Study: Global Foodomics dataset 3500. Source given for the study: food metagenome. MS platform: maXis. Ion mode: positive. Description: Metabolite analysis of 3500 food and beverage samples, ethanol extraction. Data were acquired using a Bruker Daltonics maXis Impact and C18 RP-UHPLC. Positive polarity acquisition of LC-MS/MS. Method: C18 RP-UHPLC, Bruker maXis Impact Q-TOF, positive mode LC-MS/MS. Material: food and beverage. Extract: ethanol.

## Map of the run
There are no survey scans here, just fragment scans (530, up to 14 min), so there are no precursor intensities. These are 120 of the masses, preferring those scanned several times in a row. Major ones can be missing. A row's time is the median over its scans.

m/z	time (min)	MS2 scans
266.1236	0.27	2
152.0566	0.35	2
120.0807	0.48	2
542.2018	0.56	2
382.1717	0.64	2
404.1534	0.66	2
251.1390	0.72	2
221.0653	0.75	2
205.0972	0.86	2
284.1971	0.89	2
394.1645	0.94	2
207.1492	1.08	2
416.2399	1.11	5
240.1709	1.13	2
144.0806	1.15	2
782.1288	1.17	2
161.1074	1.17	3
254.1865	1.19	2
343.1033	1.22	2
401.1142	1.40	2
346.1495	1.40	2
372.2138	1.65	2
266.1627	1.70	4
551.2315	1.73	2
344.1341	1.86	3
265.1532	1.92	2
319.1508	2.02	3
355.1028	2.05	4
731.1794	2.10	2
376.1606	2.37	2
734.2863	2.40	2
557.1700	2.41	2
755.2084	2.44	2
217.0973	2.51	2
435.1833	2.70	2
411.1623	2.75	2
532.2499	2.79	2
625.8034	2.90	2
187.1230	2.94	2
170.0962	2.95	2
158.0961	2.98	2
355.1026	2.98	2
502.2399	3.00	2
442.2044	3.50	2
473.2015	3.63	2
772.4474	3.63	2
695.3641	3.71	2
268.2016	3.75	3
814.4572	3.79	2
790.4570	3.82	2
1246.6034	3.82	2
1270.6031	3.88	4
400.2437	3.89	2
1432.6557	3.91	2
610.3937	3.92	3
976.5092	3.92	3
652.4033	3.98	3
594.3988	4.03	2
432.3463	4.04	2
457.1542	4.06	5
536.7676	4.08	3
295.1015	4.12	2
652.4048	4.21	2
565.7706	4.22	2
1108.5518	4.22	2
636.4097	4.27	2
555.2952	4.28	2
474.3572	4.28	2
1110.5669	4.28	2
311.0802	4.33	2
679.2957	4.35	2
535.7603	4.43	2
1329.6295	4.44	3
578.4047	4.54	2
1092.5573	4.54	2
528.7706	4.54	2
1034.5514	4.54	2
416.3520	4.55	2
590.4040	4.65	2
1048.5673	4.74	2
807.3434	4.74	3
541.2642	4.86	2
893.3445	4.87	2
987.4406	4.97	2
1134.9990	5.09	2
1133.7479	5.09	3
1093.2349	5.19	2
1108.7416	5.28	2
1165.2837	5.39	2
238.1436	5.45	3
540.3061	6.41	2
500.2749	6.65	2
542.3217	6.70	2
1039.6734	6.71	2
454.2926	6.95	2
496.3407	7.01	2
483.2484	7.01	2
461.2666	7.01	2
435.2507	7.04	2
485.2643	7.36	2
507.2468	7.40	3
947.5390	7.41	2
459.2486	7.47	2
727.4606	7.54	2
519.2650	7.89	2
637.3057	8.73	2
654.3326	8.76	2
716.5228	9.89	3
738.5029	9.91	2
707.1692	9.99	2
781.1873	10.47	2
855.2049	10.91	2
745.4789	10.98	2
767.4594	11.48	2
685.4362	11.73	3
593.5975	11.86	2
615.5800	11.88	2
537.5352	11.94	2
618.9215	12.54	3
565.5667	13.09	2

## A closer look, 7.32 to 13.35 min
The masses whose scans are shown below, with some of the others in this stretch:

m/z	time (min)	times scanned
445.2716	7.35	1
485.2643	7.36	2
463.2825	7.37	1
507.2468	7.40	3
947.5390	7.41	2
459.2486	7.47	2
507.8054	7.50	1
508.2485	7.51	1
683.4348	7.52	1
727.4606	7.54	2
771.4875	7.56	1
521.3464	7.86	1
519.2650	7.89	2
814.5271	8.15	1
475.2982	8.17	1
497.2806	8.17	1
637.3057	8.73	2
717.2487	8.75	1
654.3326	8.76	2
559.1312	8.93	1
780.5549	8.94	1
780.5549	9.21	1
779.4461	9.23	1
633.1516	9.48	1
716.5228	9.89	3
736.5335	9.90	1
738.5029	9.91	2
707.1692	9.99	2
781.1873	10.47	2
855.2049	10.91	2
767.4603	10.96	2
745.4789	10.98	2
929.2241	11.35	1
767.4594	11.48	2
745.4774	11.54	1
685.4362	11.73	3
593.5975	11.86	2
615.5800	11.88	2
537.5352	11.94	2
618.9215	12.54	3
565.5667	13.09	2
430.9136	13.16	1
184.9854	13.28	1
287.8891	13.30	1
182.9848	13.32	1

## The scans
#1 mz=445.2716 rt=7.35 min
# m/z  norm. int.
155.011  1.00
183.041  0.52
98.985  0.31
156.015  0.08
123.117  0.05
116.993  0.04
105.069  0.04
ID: Ion formula probably C23H42O6P+. This ion alone may not settle the call.
Fragment ions: 98.985 = H4O4P+ | 123.117 = C9H15+ | 155.011 = C3H8O5P+ | 183.041 = C5H12O5P+

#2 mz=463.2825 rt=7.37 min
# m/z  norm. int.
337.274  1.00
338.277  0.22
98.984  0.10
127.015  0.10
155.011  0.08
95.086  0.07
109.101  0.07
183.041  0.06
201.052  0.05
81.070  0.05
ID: Tentatively CCCCCC=CCC=CCCCCCCCC(=O)OCC(O)COP(=O)(O)OCC or a related isomer (C23H43O7P, [M+H]+). Class: Glycerophospholipids.
Structure candidates for C23H43O7P [M+H]+, most likely first: CCCCCC=CCC=CCCCCCCCC(=O)OCC(O)COP(=O)(O)OCC: 0.41 | CCCCCC=CCC=CCCCCCCCC(=O)OC(CO)COP(=O)(O)OCC (in silico): 0.05 | other: 0.54
Fragment ions: 81.070 = C6H9+ | 95.086 = C7H11+ | 98.984 = H4O4P+ | 109.101 = C8H13+ | 127.015 = C2H8O4P+ | 183.041 = C5H12O5P+ | 201.052 = C5H14O6P+ | 337.274 = C21H37O3+ (loss of C2H7O4P)

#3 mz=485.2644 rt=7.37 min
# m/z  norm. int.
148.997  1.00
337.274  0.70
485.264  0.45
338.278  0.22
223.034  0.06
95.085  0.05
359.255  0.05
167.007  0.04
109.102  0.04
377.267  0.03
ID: Elutes with scan 2, and together they fit one molecule, C23H43O7P, as [M+H]+ there and [M+Na]+ here. Tentatively CCCCCC=CCC=CCCCCCCCC(=O)OCC(O)COP(=O)(O)OCC or a related isomer (C23H43O7P, [M+Na]+). Class: Glycerophospholipids.
Structure candidates for C23H43O7P [M+Na]+, most likely first: CCCCCC=CCC=CCCCCCCCC(=O)OCC(O)COP(=O)(O)OCC: 0.35 | CCCCCC=CCC=CCCCCCCCC(=O)OCC(O)COP(=O)(OC)OC (in silico): 0.07 | other: 0.58
Fragment ions: 95.085 = C7H11+ | 148.997 = C2H7NaO4P+ | 167.007 = C2H9NaO5P+ | 223.034 = C5H13NaO6P+ | 337.274 = C21H37O3+ (loss of C2H6NaO4P) | 359.255 = C21H36NaO3+ (loss of C2H7O4P) | 485.264 = precursor

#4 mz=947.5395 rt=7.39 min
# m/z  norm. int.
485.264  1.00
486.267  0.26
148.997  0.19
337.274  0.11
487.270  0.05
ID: Elutes with scan 2, and the two masses fit one molecule, C23H43O7P, as [M+H]+ there and [2M+Na]+ here. That would make the ion C46H86NaO14P2+.
Fragment ions: 148.997 = C2H7NaO4P+ | 337.274 = C21H37O3+

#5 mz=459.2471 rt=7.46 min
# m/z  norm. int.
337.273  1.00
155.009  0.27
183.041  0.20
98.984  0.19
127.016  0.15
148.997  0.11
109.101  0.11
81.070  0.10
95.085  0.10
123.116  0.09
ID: Ion formula probably C21H41NaO7P+. This scan alone may not settle the call.

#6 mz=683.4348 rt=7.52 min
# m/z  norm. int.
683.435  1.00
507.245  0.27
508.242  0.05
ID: Ion formula probably C35H64NaO11+. This ion alone may not settle the call.

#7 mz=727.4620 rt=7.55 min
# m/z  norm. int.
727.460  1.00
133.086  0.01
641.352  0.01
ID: C37H68NaO12+; most likely C37H68O12 as [M+Na]+. No structure assigned. This ion alone may not settle the call.
Fragment ions: 133.086 = C6H13O3+ | 641.352 = C31H54NaO12+ (loss of C6H14) | 727.460 = precursor

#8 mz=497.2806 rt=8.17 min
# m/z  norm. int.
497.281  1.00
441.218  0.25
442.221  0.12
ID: C28H43NaO4P+; most likely C28H43O4P as [M+Na]+. No structure assigned. Class: Organic phosphoric acids and derivatives. This ion alone may not settle the call.
Fragment ions: 441.218 = C24H35NaO4P+ (loss of C4H8) | 497.281 = precursor

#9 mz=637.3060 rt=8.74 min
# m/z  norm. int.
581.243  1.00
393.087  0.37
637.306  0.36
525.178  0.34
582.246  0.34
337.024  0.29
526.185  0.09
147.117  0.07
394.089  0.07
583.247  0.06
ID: Ion formula probably C33H51O8P2+.
Structure candidates for C33H50O8P2 [M+H]+, most likely first: CC(C)(C)c1ccc(OP2(=O)OCC3(CO2)COP(=O)(Oc2ccc(C(C)(C)C)cc2C(C)(C)C)OC3)c(C(C)(C)C)c1: 0.47 | other: 0.53
Fragment ions: 147.117 = C11H15+ | 337.024 = C11H15O8P2+ | 393.087 = C15H23O8P2+ | 525.178 = C25H35O8P2+ (loss of C8H16) | 581.243 = C29H43O8P2+ (loss of C4H8) | 637.306 = precursor

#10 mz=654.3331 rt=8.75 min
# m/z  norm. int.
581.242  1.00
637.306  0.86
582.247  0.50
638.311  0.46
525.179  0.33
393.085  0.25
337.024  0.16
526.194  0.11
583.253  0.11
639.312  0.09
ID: Ion formula probably C33H54NO8P2+. This spectrum alone may not be enough to confirm it.
Structure candidates for C33H50O8P2 [M+NH4]+, most likely first: CC(C)(C)c1ccc(OP2(=O)OCC3(CO2)COP(=O)(Oc2ccc(C(C)(C)C)cc2C(C)(C)C)OC3)c(C(C)(C)C)c1: 0.30 | other: 0.70
Fragment ions: 393.085 = C15H23O8P2+ | 525.179 = C25H35O8P2+ (loss of C8H19N) | 581.242 = C29H43O8P2+ (loss of C4H11N) | 637.306 = C33H51O8P2+ (loss of NH3) | 638.311 = C33H52O8P2+•

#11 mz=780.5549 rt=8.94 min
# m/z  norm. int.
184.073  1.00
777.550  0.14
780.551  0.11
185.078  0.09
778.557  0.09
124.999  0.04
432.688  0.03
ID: Lipid: PC 36:5 (C44H78NO8P, [M+H]+).
Fragment ions: 184.073 = C5H15NO4P+ | 780.551 = precursor

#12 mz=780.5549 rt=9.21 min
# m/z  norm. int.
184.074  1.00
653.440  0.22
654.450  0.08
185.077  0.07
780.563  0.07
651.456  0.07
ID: phosphatidylcholine; PC 36:5; C44H78NO8P; [M+H]+.
Fragment ions: 184.074 = C5H15NO4P+ | 651.456 = C41H64O4P+ | 653.440 = C36H64NO7P+• | 654.450 = C36H65NO7P+ (loss of C8H14O)

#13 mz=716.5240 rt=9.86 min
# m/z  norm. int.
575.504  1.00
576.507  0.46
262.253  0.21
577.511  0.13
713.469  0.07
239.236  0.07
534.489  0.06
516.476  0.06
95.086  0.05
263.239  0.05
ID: Level 3: PE 34:2 | C39H74NO8P | [M+H]+.
Fragment ions: 95.086 = C7H11+ | 239.236 = C16H31O+ | 262.253 = C18H32N+ | 516.476 = C34H62NO2+ | 534.489 = C34H64NO3+ (loss of C5H11O5P) | 575.504 = C37H67O4+ (loss of C2H8NO4P)

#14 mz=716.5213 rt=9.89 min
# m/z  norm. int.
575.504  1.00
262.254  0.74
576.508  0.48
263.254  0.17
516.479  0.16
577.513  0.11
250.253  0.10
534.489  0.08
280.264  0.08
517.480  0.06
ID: Lipid: PE 34:2 (C39H74NO8P, [M+H]+).
Fragment ions: 250.253 = C17H32N+ | 262.254 = C18H32N+ | 280.264 = C18H34NO+ | 516.479 = C34H62NO2+ | 534.489 = C34H64NO3+ (loss of C5H11O5P) | 575.504 = C37H67O4+ (loss of C2H8NO4P)

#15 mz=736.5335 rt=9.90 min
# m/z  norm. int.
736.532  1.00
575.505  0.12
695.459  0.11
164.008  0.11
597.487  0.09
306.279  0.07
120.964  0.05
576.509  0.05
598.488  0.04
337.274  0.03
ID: Ion formula probably C40H75NNaO9+. Class: Sphingolipids. This scan alone may not settle the call.
Fragment ions: 164.008 = C6H5NaO4+• | 306.279 = C20H36NO+ | 337.274 = C21H37O3+ | 575.505 = C37H67O4+ (loss of C3H8NNaO5) | 736.532 = precursor

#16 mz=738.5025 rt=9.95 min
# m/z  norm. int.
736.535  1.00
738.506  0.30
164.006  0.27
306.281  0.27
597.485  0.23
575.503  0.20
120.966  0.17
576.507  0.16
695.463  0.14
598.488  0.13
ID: Elutes with scan 13, and together they fit one molecule, C39H74NO8P, as [M+H]+ there and [M+Na]+ here. Without that clue: Ion formula probably C41H73NO8P+. This scan alone may not settle the call.

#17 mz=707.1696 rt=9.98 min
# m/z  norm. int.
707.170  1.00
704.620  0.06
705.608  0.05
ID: Likely siloxane background ion. This scan alone may not settle the call.

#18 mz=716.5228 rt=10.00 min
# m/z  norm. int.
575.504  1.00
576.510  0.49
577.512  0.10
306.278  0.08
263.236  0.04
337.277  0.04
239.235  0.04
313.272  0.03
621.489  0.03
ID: Fragments are those of a phosphatidylethanolamine. Mass fits PE 34:2, C39H74NO8P, as [M+H]+.
Fragment ions: 263.236 = C18H31O+ | 306.278 = C20H36NO+ | 575.504 = C37H67O4+ (loss of C2H8NO4P)

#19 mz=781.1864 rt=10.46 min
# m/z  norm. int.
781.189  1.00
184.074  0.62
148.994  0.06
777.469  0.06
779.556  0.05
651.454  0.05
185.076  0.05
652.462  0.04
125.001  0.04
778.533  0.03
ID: Likely siloxane background ion. This scan alone may not settle the call.

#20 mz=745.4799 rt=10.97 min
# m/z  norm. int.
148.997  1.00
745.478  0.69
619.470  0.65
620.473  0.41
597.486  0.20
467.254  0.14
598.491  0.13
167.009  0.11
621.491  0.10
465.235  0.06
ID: C41H71NaO8P+; most likely C41H71O8P as [M+Na]+. No structure assigned. Class: Glycerophospholipids.
Fragment ions: 148.997 = C2H7NaO4P+ | 465.235 = C23H39NaO6P+ | 598.491 = C37H67NaO4+• | 745.478 = precursor

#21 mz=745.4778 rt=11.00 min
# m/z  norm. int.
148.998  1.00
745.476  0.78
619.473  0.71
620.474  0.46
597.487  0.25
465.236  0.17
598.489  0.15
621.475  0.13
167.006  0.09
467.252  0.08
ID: C41H71NaO8P+; most likely C41H71O8P as [M+Na]+. No structure assigned. Class: Glycerophospholipids.
Fragment ions: 148.998 = C2H7NaO4P+ | 465.236 = C23H39NaO6P+ | 467.252 = C23H41NaO6P+ | 745.476 = precursor

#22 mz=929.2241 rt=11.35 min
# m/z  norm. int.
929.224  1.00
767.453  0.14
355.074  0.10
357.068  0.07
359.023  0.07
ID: Likely siloxane background ion. This scan alone may not settle the call.

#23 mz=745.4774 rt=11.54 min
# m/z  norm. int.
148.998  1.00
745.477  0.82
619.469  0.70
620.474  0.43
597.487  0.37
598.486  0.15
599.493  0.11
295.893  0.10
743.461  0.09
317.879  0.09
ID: C41H71NaO8P+; most likely C41H71O8P as [M+Na]+. No structure assigned. Class: Glycerophospholipids.
Fragment ions: 148.998 = C2H7NaO4P+ | 745.477 = precursor

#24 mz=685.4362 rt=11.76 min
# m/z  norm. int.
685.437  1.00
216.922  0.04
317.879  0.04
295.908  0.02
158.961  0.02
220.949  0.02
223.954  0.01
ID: Ion formula probably C42H63NaO4P+. This ion alone may not settle the call.

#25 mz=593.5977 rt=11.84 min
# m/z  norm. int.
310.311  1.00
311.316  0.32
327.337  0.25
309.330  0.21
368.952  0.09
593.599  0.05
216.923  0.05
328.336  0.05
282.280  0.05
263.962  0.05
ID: Tentatively CCCCCCCCCCCCCCCCCC(=O)NCCNC(=O)CCCCCCCCCCCCCCCCC or a related isomer (C38H76N2O2, [M+H]+). This scan alone may not settle the call.
Fragment ions: 282.280 = C18H36NO+ | 310.311 = C20H40NO+ | 327.337 = C20H43N2O+ | 593.599 = precursor

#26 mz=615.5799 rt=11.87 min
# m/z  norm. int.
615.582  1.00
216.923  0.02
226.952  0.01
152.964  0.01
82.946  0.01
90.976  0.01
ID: Appears at about the same time as scan 25, and the two masses fit one molecule, C38H76N2O2, as [M+H]+ there and [M+Na]+ here. From this scan alone: Likely inorganic or metal-containing ion.

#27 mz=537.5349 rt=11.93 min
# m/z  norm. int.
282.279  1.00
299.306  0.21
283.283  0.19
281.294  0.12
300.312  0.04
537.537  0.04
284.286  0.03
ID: Tentatively N-[2-(hexadecanoylamino)ethyl]hexadecanamide, CCCCCCCCCCCCCCCC(=O)NCCNC(=O)CCCCCCCCCCCCCCC or a related isomer (C34H68N2O2, [M+H]+). Class: Fatty Acyls.
Fragment ions: 281.294 = C18H37N2+ | 282.279 = C18H36NO+ | 299.306 = C18H39N2O+ | 537.537 = precursor

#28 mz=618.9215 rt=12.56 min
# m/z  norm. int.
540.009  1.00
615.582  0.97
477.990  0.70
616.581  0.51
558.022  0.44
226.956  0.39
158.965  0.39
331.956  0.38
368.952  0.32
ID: Likely inorganic or metal-containing ion. This scan alone may not settle the call.

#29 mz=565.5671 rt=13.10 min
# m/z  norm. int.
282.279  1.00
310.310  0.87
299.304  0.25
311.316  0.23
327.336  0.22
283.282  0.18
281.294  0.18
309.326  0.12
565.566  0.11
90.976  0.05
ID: Tentatively N-[2-(hexadecanoylamino)ethyl]octadecanamide, CCCCCCCCCCCCCCCCCC(=O)NCCNC(=O)CCCCCCCCCCCCCCC or a related isomer (C36H72N2O2, [M+H]+). Class: Fatty Acyls.
Fragment ions: 281.294 = C18H37N2+ | 282.279 = C18H36NO+ | 309.326 = C20H41N2+ | 310.310 = C20H40NO+ | 327.336 = C20H43N2O+ | 565.566 = precursor

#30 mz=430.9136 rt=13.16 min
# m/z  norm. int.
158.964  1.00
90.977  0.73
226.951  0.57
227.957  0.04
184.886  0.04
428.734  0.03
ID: Likely salt cluster ion.

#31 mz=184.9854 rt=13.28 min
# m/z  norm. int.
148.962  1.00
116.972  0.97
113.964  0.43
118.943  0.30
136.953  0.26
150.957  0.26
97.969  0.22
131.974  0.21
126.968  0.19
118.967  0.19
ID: Likely inorganic or metal-containing ion.

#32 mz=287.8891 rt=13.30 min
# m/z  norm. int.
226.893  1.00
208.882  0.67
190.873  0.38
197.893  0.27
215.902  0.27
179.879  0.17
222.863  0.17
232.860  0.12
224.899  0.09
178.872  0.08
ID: Likely inorganic or metal-containing ion.

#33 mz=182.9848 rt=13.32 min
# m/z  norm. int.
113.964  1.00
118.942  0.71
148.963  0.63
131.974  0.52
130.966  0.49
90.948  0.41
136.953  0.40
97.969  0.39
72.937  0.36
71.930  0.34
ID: Likely inorganic or metal-containing ion.

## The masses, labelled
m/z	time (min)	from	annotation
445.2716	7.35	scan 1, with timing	probably [M+H-H2O]+ of the molecule that gives 463.2825 (tentatively CCCCCC=CCC=CCCCCCCCC(=O)OCC(O)COP(=O)(O)OCC or an isomer)
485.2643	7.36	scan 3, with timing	probably [M+Na]+ of the molecule that gives 463.2825 (tentatively CCCCCC=CCC=CCCCCCCCC(=O)OCC(O)COP(=O)(O)OCC or an isomer)
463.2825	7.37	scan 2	tentatively CCCCCC=CCC=CCCCCCCCC(=O)OCC(O)COP(=O)(O)OCC or an isomer, C23H43O7P [M+H]+
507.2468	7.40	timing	probably [M+2Na-H]+ of the molecule that gives 463.2825 (tentatively CCCCCC=CCC=CCCCCCCCC(=O)OCC(O)COP(=O)(O)OCC or an isomer)
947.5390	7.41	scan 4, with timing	probably [2M+Na]+ of the molecule that gives 463.2825 (tentatively CCCCCC=CCC=CCCCCCCCC(=O)OCC(O)COP(=O)(O)OCC or an isomer)
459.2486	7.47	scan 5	tentatively C21H41NaO7P+
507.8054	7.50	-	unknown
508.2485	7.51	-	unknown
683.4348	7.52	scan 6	tentatively C35H64NaO11+
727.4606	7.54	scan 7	probably C37H68O12 [M+Na]+
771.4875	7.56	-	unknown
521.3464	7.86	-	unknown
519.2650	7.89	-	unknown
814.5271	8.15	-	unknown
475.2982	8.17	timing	probably [M+H]+ of the molecule that gives 497.2806 (C28H43O4P)
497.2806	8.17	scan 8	probably C28H43O4P [M+Na]+
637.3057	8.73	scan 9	tentatively C33H51O8P2+
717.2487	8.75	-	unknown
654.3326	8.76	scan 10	tentatively C33H54NO8P2+
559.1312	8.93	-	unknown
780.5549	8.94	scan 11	PC 36:5, C44H78NO8P [M+H]+
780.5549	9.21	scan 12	PC 36:5, C44H78NO8P [M+H]+
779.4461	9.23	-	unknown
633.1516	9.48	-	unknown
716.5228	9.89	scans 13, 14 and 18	PE 34:2, C39H74NO8P [M+H]+
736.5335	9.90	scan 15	tentatively C40H75NNaO9+
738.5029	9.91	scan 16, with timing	tentatively C41H73NO8P+, though it may just be [M+Na]+ of the molecule that gives 716.5228 (PE 34:2)
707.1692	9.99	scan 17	probably a siloxane background ion
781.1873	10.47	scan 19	probably a siloxane background ion
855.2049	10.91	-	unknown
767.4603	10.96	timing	probably [M+2Na-H]+ of the molecule that gives 745.4789 (C41H71O8P)
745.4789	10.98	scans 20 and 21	probably C41H71O8P [M+Na]+
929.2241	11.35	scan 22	probably a siloxane background ion
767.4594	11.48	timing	probably [M+2Na-H]+ of the molecule that gives 745.4774 (C41H71O8P)
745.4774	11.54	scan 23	probably C41H71O8P [M+Na]+
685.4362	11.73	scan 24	tentatively C42H63NaO4P+
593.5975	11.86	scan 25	tentatively CCCCCCCCCCCCCCCCCC(=O)NCCNC(=O)CCCCCCCCCCCCCCCCC or an isomer, C38H76N2O2 [M+H]+, usually a lab contaminant
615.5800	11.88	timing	probably [M+Na]+ of the molecule that gives 593.5975 (C38H76N2O2), usually a lab contaminant
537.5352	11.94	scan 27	tentatively N-[2-(hexadecanoylamino)ethyl]hexadecanamide or an isomer, C34H68N2O2 [M+H]+, usually a lab contaminant
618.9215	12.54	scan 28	probably an inorganic or metal-containing ion
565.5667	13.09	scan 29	tentatively N-[2-(hexadecanoylamino)ethyl]octadecanamide or an isomer, C36H72N2O2 [M+H]+, usually a lab contaminant
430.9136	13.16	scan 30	probably a salt cluster ion
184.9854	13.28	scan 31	probably an inorganic or metal-containing ion
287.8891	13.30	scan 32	probably an inorganic or metal-containing ion
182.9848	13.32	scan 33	probably an inorganic or metal-containing ion

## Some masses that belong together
- At 7.37 min, 5 masses probably come from one molecule, tentatively CCCCCC=CCC=CCCCCCCCC(=O)OCC(O)COP(=O)(O)OCC or an isomer (C23H43O7P): 463.2825 [M+H]+, 485.2643 [M+Na]+, 445.2716 [M+H-H2O]+, 507.2468 [M+2Na-H]+ and 947.5390 [2M+Na]+.
- At 8.17 min, 2 masses probably come from one molecule, C28H43O4P: 497.2806 [M+Na]+ and 475.2982 [M+H]+.
- At 10.98 min, 2 masses probably come from one molecule, C41H71O8P: 745.4789 [M+Na]+ and 767.4603 [M+2Na-H]+.
- At 11.54 min, 2 masses probably come from one molecule, C41H71O8P: 745.4774 [M+Na]+ and 767.4594 [M+2Na-H]+.
- At 11.86 min, 2 masses probably come from one molecule, tentatively CCCCCCCCCCCCCCCCCC(=O)NCCNC(=O)CCCCCCCCCCCCCCCCC or an isomer (C38H76N2O2), usually a lab contaminant: 593.5975 [M+H]+ and 615.5800 [M+Na]+.